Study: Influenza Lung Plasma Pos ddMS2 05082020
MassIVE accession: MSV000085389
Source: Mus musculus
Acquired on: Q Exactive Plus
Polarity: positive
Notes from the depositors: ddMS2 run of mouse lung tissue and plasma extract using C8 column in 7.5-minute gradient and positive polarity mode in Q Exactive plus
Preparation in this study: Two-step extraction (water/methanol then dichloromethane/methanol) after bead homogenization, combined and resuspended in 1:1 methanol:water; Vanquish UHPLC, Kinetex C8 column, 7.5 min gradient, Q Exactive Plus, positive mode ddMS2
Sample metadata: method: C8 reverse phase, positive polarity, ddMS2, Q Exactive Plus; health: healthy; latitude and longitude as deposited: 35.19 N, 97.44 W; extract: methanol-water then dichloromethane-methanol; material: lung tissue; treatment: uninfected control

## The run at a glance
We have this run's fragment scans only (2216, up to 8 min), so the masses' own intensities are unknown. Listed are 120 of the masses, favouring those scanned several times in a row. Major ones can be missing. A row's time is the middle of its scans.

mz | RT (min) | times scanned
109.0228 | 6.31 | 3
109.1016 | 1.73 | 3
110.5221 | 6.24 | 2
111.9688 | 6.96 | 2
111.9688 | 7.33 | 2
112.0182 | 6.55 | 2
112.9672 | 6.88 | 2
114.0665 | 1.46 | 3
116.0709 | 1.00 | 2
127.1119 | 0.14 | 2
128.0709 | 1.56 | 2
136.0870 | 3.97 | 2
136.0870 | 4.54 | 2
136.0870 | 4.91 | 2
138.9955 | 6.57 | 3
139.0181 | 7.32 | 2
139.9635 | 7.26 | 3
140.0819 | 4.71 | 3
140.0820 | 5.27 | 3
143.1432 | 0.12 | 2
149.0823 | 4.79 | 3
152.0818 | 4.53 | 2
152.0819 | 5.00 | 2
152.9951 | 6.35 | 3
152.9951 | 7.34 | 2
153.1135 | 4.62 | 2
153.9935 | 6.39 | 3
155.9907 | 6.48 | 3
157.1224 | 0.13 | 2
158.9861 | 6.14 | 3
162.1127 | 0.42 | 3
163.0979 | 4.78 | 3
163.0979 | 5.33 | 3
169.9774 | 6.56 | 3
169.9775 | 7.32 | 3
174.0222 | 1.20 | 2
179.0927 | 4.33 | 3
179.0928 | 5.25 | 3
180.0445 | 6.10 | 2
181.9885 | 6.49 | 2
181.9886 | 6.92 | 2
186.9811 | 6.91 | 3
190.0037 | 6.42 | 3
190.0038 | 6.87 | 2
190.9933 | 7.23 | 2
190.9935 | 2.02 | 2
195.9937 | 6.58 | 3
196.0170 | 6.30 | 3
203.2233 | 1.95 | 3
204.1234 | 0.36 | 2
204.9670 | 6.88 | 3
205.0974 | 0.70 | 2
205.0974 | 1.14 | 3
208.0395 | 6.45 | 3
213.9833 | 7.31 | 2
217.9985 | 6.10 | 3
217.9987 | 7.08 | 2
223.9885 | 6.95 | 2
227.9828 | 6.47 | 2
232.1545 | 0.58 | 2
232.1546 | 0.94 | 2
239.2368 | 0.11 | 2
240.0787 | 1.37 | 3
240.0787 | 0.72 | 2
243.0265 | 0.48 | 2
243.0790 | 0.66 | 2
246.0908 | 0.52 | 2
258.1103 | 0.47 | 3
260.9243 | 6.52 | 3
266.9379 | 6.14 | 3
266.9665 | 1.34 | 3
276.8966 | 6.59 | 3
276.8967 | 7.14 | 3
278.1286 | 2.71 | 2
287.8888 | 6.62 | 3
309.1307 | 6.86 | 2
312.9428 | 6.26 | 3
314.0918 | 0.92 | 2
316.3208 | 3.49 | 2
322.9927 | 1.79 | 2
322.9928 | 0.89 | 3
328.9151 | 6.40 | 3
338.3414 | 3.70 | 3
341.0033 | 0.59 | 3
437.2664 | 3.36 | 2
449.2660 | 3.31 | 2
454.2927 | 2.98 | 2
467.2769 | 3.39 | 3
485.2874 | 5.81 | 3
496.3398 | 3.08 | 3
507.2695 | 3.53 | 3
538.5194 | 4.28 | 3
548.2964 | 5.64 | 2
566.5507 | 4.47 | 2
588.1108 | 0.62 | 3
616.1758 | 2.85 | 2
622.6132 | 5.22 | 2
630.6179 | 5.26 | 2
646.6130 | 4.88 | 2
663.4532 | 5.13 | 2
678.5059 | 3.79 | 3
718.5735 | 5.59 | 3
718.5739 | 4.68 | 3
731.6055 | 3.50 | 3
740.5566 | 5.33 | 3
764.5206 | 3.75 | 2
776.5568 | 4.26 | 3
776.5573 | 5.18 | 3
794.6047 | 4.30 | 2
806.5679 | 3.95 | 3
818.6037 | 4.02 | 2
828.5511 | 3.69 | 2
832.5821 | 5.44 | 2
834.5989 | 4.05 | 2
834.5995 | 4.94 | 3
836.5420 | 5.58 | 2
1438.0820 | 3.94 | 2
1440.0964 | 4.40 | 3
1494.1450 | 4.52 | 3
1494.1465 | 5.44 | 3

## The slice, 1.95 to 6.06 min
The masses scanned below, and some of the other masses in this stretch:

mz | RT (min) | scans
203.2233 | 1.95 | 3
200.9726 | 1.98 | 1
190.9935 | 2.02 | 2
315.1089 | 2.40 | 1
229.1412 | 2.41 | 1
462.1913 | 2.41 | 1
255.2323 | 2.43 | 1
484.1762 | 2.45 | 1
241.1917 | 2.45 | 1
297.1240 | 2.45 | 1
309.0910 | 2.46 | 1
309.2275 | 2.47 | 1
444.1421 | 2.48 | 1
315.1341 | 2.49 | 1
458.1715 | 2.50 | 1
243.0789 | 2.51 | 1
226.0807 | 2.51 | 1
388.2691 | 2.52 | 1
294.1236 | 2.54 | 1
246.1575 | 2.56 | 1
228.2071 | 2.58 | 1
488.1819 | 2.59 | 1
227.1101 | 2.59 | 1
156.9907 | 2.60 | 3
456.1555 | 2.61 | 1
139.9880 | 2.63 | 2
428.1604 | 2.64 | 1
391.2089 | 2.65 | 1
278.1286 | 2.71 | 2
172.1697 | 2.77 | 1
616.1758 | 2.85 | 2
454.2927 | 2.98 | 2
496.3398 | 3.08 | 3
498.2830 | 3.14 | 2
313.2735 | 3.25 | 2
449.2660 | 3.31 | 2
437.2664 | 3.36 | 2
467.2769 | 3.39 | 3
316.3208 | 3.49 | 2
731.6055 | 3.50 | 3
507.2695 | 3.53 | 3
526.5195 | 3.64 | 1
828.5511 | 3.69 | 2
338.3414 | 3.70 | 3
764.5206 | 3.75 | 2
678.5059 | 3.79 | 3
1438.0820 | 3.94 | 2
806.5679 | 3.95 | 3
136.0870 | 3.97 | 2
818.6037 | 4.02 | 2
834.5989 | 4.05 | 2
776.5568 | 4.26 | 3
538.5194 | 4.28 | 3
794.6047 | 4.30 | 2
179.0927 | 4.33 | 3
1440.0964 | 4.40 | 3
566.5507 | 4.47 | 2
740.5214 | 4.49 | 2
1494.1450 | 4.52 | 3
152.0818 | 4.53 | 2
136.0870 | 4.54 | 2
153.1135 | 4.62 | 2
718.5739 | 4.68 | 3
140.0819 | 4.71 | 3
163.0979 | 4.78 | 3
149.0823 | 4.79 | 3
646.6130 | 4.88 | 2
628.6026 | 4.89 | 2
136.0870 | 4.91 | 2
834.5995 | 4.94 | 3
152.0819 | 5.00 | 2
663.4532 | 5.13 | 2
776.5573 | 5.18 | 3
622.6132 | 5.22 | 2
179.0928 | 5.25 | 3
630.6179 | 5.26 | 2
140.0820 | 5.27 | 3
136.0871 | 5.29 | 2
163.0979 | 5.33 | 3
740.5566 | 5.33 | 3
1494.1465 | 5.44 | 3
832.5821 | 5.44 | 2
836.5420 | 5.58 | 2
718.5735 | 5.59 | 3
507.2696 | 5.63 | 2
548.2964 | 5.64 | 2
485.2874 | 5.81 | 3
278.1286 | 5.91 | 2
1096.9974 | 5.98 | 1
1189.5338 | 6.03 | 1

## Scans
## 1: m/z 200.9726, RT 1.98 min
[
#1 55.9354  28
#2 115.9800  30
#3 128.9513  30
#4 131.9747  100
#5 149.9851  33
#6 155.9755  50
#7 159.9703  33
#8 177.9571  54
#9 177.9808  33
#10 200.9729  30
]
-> Reads as inorganic or metal-containing ion. (p = 0.65)

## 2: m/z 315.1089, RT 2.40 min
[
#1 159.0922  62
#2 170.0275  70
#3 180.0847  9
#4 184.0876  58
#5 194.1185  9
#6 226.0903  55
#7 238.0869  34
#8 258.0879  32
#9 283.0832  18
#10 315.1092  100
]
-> Fragments with one fitting formula: 159.0922 C10H11N2+.

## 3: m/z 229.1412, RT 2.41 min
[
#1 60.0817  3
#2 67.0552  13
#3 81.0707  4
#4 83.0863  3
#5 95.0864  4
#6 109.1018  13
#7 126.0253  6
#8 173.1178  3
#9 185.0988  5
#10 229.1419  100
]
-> Fragments with one fitting formula: 60.0817 C3H10N+.

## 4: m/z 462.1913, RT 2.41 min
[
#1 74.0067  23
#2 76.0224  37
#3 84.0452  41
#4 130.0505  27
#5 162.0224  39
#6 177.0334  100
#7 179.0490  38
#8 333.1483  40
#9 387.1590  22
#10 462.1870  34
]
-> Peaks explained: 177.0334 C5H9N2O3S+, 84.0452 C4H6NO+. Ion C19H32N3O8S+, likely [M+H]+ of C19H31N3O8S; structure open. (p = 0.86).
Possible structures for C19H31N3O8S [M+H]+ (probability): CCCCCC1OC(=O)CC1SCC(NC(=O)CCC(N)C(=O)O)C(=O)NCC(=O)O (in silico) 0.08 | CCCCC=CC(CC(=O)O)SCC(NC(=O)CCC(N)C(=O)O)C(=O)NCC(=O)O (in silico) 0.03 | something else 0.89

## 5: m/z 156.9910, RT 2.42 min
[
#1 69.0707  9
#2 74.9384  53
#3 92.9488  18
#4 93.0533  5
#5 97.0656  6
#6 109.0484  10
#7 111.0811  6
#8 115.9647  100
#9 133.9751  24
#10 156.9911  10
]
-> Reads as inorganic or metal-containing ion. (p = 0.80)

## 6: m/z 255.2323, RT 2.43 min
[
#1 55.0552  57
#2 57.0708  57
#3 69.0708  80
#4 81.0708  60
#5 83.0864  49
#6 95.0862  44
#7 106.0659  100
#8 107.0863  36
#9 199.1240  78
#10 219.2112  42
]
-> Assigned ions: 95.0862 C7H11+, 83.0864 C6H11+, 81.0708 C6H9+, 69.0708 C5H9+, 57.0708 C4H9+, 55.0552 C4H7+. Ion formula C16H31O2+; adduct and structure open. (p = 1.00) Likely class: Fatty Acyls.

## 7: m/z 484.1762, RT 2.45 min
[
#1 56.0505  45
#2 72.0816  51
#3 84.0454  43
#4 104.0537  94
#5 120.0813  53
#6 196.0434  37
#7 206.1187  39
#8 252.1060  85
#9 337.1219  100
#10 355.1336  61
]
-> Fragments with one fitting formula: 120.0813 C8H10N+, 84.0454 C4H6NO+, 72.0816 C4H10N+, 56.0505 C3H6N+.

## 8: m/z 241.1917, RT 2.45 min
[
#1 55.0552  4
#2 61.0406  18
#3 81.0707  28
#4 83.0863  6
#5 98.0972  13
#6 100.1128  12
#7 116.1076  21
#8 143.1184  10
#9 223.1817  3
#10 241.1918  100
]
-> Ion C13H25N2O2+, likely [M+H]+ of C13H24N2O2; structure open. This scan alone may not settle the call. (p = 0.72).
Possible structures for C13H24N2O2 [M+H]+ (probability): 1-cyclohexyl-3-(4-hydroxycyclohexyl)urea, O=C(NC1CCCCC1)NC1CCC(O)CC1 0.45 | something else 0.55

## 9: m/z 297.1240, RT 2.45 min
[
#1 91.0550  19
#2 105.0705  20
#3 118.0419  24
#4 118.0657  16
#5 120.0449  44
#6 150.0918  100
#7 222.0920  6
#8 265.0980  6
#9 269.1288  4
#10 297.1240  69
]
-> Ion C17H17N2O3+, likely [M+H]+ of C17H16N2O3; structure open. (p = 0.85)

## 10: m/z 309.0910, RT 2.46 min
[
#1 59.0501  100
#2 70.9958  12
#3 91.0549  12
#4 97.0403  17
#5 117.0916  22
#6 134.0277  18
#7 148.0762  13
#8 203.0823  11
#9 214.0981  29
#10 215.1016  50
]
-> Fragments with one fitting formula: 117.0916 C6H13O2+, 97.0403 C4H5N2O+, 91.0549 C7H7+, 59.0501 C3H7O+.

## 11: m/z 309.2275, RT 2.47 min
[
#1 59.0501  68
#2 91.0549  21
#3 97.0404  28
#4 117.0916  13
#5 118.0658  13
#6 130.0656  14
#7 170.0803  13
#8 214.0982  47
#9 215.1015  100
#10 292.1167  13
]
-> Assigned product ions: 117.0916 C6H13O2+, 91.0549 C7H7+, 59.0501 C3H7O+. Ion formula probably C15H33O6+.

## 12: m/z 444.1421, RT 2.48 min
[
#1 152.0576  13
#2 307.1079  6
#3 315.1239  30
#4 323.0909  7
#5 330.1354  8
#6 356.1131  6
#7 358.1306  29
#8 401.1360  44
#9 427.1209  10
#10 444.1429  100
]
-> Reads as metal adduct ion. (p = 0.58)

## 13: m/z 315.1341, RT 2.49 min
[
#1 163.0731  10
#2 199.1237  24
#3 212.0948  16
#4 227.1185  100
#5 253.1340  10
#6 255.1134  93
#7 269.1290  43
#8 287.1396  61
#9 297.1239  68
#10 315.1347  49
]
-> Assigned ions: 297.1239 C17H17N2O3+, 255.1134 C15H15N2O2+, 227.1185 C14H15N2O+. Tentatively C=CC1=C(C)C(=O)NC1=Cc1[nH]c(C=O)c(CCC(=O)O)c1C or a related isomer (C17H18N2O4, [M+H]+). (p = 0.52).
Possible structures for C17H18N2O4 [M+H]+ (probability): C=CC1=C(C)C(=O)NC1=Cc1[nH]c(C=O)c(CCC(=O)O)c1C 0.41 | C=CC1=C(C)C(=Cc2[nH]c(C=O)c(CCC(=O)O)c2C)NC1=O 0.23 | something else 0.36

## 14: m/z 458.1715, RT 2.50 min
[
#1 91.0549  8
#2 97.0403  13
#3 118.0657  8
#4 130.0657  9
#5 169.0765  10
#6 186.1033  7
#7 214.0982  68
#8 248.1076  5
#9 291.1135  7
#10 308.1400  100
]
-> Peaks explained: 308.1400 C18H18N3O2+, 214.0982 C12H12N3O+, 169.0765 C11H9N2+, 130.0657 C9H8N+, 97.0403 C4H5N2O+, 91.0549 C7H7+. Ion formula probably C26H24N3O5+. (p = 0.64)

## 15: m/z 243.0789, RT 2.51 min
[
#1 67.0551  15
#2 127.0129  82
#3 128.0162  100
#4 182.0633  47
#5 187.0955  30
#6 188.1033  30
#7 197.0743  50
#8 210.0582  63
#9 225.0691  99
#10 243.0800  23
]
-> Precursor loses H2O to 225.0691, CH2O2 to 197.0743. Fragments with one fitting formula: 67.0551 C5H7+.

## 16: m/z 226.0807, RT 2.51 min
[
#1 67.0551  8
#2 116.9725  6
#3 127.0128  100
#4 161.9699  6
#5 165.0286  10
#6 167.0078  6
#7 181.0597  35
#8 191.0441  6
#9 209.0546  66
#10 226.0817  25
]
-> Precursor loses NH3 to 209.0546, CH3NO to 181.0597. Tentative formulas, best first: C7H13N3NaO4+, score 0.08.

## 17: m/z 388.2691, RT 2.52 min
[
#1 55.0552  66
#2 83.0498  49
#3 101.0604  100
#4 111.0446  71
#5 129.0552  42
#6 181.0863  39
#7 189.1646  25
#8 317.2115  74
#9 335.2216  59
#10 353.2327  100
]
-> Assigned ions: 181.0863 C10H13O3+, 129.0552 C6H9O3+, 111.0446 C6H7O2+, 101.0604 C5H9O2+, 83.0498 C5H7O+, 55.0552 C4H7+. [M+NH4]+ of C20H34O6; best candidate, uncertain: 6-keto-PGF1a, CCCCCC(O)C=CC1C(O)CC(O)C1CC(=O)CCCCC(=O)O. (p = 0.61).
Possible structures for C20H34O6 [M+NH4]+ (probability): 6-keto-PGF1a, CCCCCC(O)C=CC1C(O)CC(O)C1CC(=O)CCCCC(=O)O 0.61 | CCCCCC(O)C=CC1C(O)CC2OC(C(O)CCCC(=O)O)CC21 0.05 | CCCCCC=CCC(O)C=CC(O)C1CC(O)C(CCCC(=O)O)O1 0.04 | something else 0.30

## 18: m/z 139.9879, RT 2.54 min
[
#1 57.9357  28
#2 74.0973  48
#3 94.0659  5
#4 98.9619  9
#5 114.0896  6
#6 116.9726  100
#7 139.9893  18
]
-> Reads as inorganic or metal-containing ion. This scan alone may not settle the call. (p = 0.78)

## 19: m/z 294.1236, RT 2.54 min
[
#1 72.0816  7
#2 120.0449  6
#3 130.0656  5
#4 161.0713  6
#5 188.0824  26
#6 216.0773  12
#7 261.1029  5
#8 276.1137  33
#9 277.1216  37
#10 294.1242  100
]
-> Precursor loses H2O to 276.1137, C6H6 to 216.0773. Peaks explained: 276.1137 C17H14N3O+, 216.0773 C11H10N3O2+, 188.0824 C10H10N3O+, 161.0713 C9H9N2O+. [M+H]+ of C17H15N3O2; best candidate, uncertain: 4-(6-benzyl-4-hydroxy-5-iminopyrazin-2-yl)phenol, N=c1c(Cc2ccccc2)nc(-c2ccc(O)cc2)cn1O. (p = 0.56).
Possible structures for C17H15N3O2 [M+H]+ (probability): 4-(6-benzyl-4-hydroxy-5-iminopyrazin-2-yl)phenol, N=c1c(Cc2ccccc2)nc(-c2ccc(O)cc2)cn1O 0.56 | N=c1c(Cc2ccccc2)nc(-c2cccc(O)c2)cn1O (in silico) 0.03 | something else 0.41

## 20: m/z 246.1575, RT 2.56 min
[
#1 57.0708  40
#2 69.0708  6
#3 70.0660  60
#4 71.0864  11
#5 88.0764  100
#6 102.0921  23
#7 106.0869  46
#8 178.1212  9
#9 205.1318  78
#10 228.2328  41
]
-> Ion formula probably C12H21N3NaO+. This ion alone may not settle the call. (p = 0.56)

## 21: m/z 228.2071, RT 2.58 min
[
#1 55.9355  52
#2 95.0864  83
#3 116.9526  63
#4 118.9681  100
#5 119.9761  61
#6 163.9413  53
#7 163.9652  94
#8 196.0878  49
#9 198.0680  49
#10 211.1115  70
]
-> Ion formula C12H26N3O+; adduct and structure open. This scan alone may not settle the call.

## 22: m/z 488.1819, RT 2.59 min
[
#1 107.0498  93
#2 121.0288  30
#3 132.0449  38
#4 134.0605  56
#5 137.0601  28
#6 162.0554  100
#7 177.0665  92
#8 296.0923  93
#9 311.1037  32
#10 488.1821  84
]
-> Ion C27H26N3O6+, likely [M+H]+ of C27H25N3O6; structure open. This scan alone may not settle the call. (p = 0.91)

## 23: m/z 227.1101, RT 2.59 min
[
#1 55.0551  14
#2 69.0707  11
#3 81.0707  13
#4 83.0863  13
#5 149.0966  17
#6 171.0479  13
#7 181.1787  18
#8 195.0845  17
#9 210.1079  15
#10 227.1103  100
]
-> Precursor loses CH4O to 195.0845, C4H8 to 171.0479. Peaks explained: 195.0845 C11H15OS+, 149.0966 C10H13O+, 55.0551 C4H7+. Ion C12H19O2S+, likely [M+H]+ of C12H18O2S; structure open. (p = 0.75)

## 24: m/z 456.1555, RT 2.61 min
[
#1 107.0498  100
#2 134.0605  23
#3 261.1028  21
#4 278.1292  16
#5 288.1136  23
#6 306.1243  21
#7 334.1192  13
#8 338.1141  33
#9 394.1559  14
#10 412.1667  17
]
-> Ion C26H22N3O5+, likely [M+H]+ of C26H21N3O5; structure open. (p = 0.89).
Possible structures for C26H21N3O5 [M+H]+ (probability): c2-hydroperoxy-coelenterazine, O=C1N2C=C(c3ccc(O)cc3)N=C(Cc3ccccc3)C2=NC1(Cc1ccc(O)cc1)OO 0.27 | coelenterazine dioxetanone, O=C1OOC1(Cc1ccc(O)cc1)Nc1ncc(-c2ccc(O)cc2)nc1Cc1ccccc1 0.25 | something else 0.48

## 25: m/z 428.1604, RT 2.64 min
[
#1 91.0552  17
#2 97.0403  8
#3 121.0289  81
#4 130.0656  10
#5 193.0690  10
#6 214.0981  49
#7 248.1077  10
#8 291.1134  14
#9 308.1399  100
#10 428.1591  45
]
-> Fragment formulas: 308.1399 C18H18N3O2+, 214.0981 C12H12N3O+, 121.0289 C7H5O2+, 91.0552 C7H7+. Ion C25H22N3O4+, likely [M+H]+ of C25H21N3O4; structure open. (p = 0.81)

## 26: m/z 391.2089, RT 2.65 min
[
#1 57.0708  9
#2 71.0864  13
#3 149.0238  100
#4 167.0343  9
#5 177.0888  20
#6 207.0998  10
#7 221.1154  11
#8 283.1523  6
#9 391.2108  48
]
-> Fragment formulas: 221.1154 C11H18NaO3+, 177.0888 C9H14NaO2+, 149.0238 C8H5O3+, 71.0864 C5H11+. Ion formula probably C20H32NaO6+. (p = 0.69)

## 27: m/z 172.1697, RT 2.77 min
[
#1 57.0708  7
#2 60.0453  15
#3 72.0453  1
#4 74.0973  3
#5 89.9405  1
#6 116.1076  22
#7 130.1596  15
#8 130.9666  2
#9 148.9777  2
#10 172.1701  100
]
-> Precursor loses C2H2O to 130.1596, C4H8 to 116.1076. Peaks explained: 130.1596 C8H20N+, 116.1076 C6H14NO+, 74.0973 C4H12N+, 72.0453 C3H6NO+, 60.0453 C2H6NO+, 57.0708 C4H9+. [M+H]+ of C10H21NO; best candidate, uncertain: N,N-Dibutylacetamide, CCCCN(CCCC)C(C)=O. (p = 0.66). Likely class: Carboxylic acids and derivatives.
Possible structures for C10H21NO [M+H]+ (probability): N,N-Dibutylacetamide, CCCCN(CCCC)C(C)=O 0.66 | something else 0.34

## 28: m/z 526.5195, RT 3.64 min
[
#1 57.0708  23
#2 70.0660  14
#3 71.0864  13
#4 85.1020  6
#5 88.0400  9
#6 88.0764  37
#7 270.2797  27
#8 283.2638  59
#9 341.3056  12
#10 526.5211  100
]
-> Ion formula C33H68NO3+; adduct and structure open. This scan alone may not settle the call. (p = 0.93)

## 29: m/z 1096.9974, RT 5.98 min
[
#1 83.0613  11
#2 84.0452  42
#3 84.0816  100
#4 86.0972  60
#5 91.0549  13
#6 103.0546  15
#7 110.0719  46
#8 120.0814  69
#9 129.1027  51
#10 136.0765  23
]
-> Fragments with one fitting formula: 120.0814 C8H10N+, 110.0719 C5H8N3+, 86.0972 C5H12N+, 84.0816 C5H10N+, 84.0452 C4H6NO+.

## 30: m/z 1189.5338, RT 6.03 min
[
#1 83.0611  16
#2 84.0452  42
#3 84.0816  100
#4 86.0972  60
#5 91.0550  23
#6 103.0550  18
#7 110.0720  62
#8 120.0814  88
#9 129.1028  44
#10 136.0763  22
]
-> Fragments with one fitting formula: 129.1028 C6H13N2O+, 120.0814 C8H10N+, 110.0720 C5H8N3+, 86.0972 C5H12N+, 84.0816 C5H10N+.

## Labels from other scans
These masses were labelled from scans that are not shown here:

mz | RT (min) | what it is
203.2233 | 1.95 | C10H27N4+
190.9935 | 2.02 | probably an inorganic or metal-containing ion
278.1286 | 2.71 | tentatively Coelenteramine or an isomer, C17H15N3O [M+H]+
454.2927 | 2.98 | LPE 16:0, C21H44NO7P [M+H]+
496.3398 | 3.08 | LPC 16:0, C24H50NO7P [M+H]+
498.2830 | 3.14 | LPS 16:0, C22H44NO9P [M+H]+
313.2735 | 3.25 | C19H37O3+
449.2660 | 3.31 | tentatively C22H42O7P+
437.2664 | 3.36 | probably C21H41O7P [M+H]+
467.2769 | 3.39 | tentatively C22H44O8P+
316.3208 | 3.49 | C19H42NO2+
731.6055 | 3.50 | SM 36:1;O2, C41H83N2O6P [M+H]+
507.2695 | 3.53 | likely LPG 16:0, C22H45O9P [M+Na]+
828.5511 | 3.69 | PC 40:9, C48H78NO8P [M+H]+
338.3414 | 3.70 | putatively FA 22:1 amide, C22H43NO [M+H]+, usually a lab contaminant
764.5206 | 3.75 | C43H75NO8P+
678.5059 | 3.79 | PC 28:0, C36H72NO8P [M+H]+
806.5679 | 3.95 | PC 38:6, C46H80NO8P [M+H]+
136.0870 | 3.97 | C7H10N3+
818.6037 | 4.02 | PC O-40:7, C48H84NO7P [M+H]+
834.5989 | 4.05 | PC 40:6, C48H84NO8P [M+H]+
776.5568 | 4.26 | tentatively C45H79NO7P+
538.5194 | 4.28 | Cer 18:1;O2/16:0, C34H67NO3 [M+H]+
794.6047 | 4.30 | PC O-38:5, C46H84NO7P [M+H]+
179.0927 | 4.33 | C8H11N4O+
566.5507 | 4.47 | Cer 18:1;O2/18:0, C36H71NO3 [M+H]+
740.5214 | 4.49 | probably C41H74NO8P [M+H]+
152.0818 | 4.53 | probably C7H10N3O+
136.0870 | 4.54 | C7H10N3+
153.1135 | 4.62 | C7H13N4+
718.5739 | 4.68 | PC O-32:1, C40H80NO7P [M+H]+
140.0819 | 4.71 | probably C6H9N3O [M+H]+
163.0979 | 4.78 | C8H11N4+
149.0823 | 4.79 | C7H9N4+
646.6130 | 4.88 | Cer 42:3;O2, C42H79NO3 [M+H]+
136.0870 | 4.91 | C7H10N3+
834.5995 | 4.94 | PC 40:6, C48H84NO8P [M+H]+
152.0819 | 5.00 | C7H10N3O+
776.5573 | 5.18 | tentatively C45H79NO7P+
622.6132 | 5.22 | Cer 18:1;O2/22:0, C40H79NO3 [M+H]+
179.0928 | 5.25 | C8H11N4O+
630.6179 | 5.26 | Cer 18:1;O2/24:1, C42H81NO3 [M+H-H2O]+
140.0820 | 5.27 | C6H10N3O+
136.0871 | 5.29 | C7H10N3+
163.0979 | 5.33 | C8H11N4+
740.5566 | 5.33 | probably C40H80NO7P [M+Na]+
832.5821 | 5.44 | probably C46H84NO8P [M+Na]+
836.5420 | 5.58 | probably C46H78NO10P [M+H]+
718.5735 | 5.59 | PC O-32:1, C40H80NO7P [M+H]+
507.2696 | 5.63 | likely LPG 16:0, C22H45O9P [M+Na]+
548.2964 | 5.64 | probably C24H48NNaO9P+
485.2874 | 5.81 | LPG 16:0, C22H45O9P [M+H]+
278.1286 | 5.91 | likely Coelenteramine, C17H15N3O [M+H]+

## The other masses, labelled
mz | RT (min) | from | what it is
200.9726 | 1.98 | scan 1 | probably an inorganic or metal-containing ion
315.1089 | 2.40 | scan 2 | unknown
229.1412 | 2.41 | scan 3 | unknown
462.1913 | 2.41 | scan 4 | probably C19H31N3O8S [M+H]+
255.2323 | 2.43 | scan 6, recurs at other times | C16H31O2+ (perhaps background, or a peak's tail)
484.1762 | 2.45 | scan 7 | unknown
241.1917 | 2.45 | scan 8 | probably C13H24N2O2 [M+H]+
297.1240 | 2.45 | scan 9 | probably C17H16N2O3 [M+H]+
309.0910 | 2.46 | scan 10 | unknown
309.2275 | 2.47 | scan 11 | tentatively C15H33O6+
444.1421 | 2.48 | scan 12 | probably a metal adduct ion
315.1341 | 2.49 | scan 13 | tentatively C=CC1=C(C)C(=O)NC1=Cc1[nH]c(C=O)c(CCC(=O)O)c1C or an isomer, C17H18N2O4 [M+H]+
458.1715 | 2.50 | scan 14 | tentatively C26H24N3O5+
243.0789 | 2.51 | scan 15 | unknown
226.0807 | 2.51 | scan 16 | unknown
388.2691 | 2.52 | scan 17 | tentatively 6-keto-PGF1a, C20H34O6 [M+NH4]+
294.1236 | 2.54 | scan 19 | tentatively 4-(6-benzyl-4-hydroxy-5-iminopyrazin-2-yl)phenol, C17H15N3O2 [M+H]+
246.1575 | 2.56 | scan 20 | tentatively C12H21N3NaO+
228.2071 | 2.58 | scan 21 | probably C12H26N3O+
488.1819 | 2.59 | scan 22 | probably C27H25N3O6 [M+H]+
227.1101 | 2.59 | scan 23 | probably C12H18O2S [M+H]+
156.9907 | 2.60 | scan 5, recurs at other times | probably an inorganic or metal-containing ion (perhaps background, or a peak's tail)
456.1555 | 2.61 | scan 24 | probably C26H21N3O5 [M+H]+
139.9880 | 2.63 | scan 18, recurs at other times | probably an inorganic or metal-containing ion (perhaps background, or a peak's tail)
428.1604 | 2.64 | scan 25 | probably C25H21N3O4 [M+H]+
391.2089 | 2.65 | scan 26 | tentatively C20H32NaO6+
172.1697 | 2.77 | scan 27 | tentatively N,N-Dibutylacetamide, C10H21NO [M+H]+, usually a lab contaminant
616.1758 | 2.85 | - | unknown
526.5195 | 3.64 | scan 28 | probably C33H68NO3+
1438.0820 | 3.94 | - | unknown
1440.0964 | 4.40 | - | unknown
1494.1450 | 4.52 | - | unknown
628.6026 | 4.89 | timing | probably [M+H-H2O]+ of the molecule that gives 646.6130 (Cer 42:3;O2)
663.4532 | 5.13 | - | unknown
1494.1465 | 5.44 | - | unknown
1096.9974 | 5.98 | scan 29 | unknown
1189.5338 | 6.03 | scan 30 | unknown

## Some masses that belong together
- At 4.88 min, 2 masses probably come from one molecule, Cer 42:3;O2 (C42H79NO3): 646.6130 [M+H]+ and 628.6026 [M+H-H2O]+.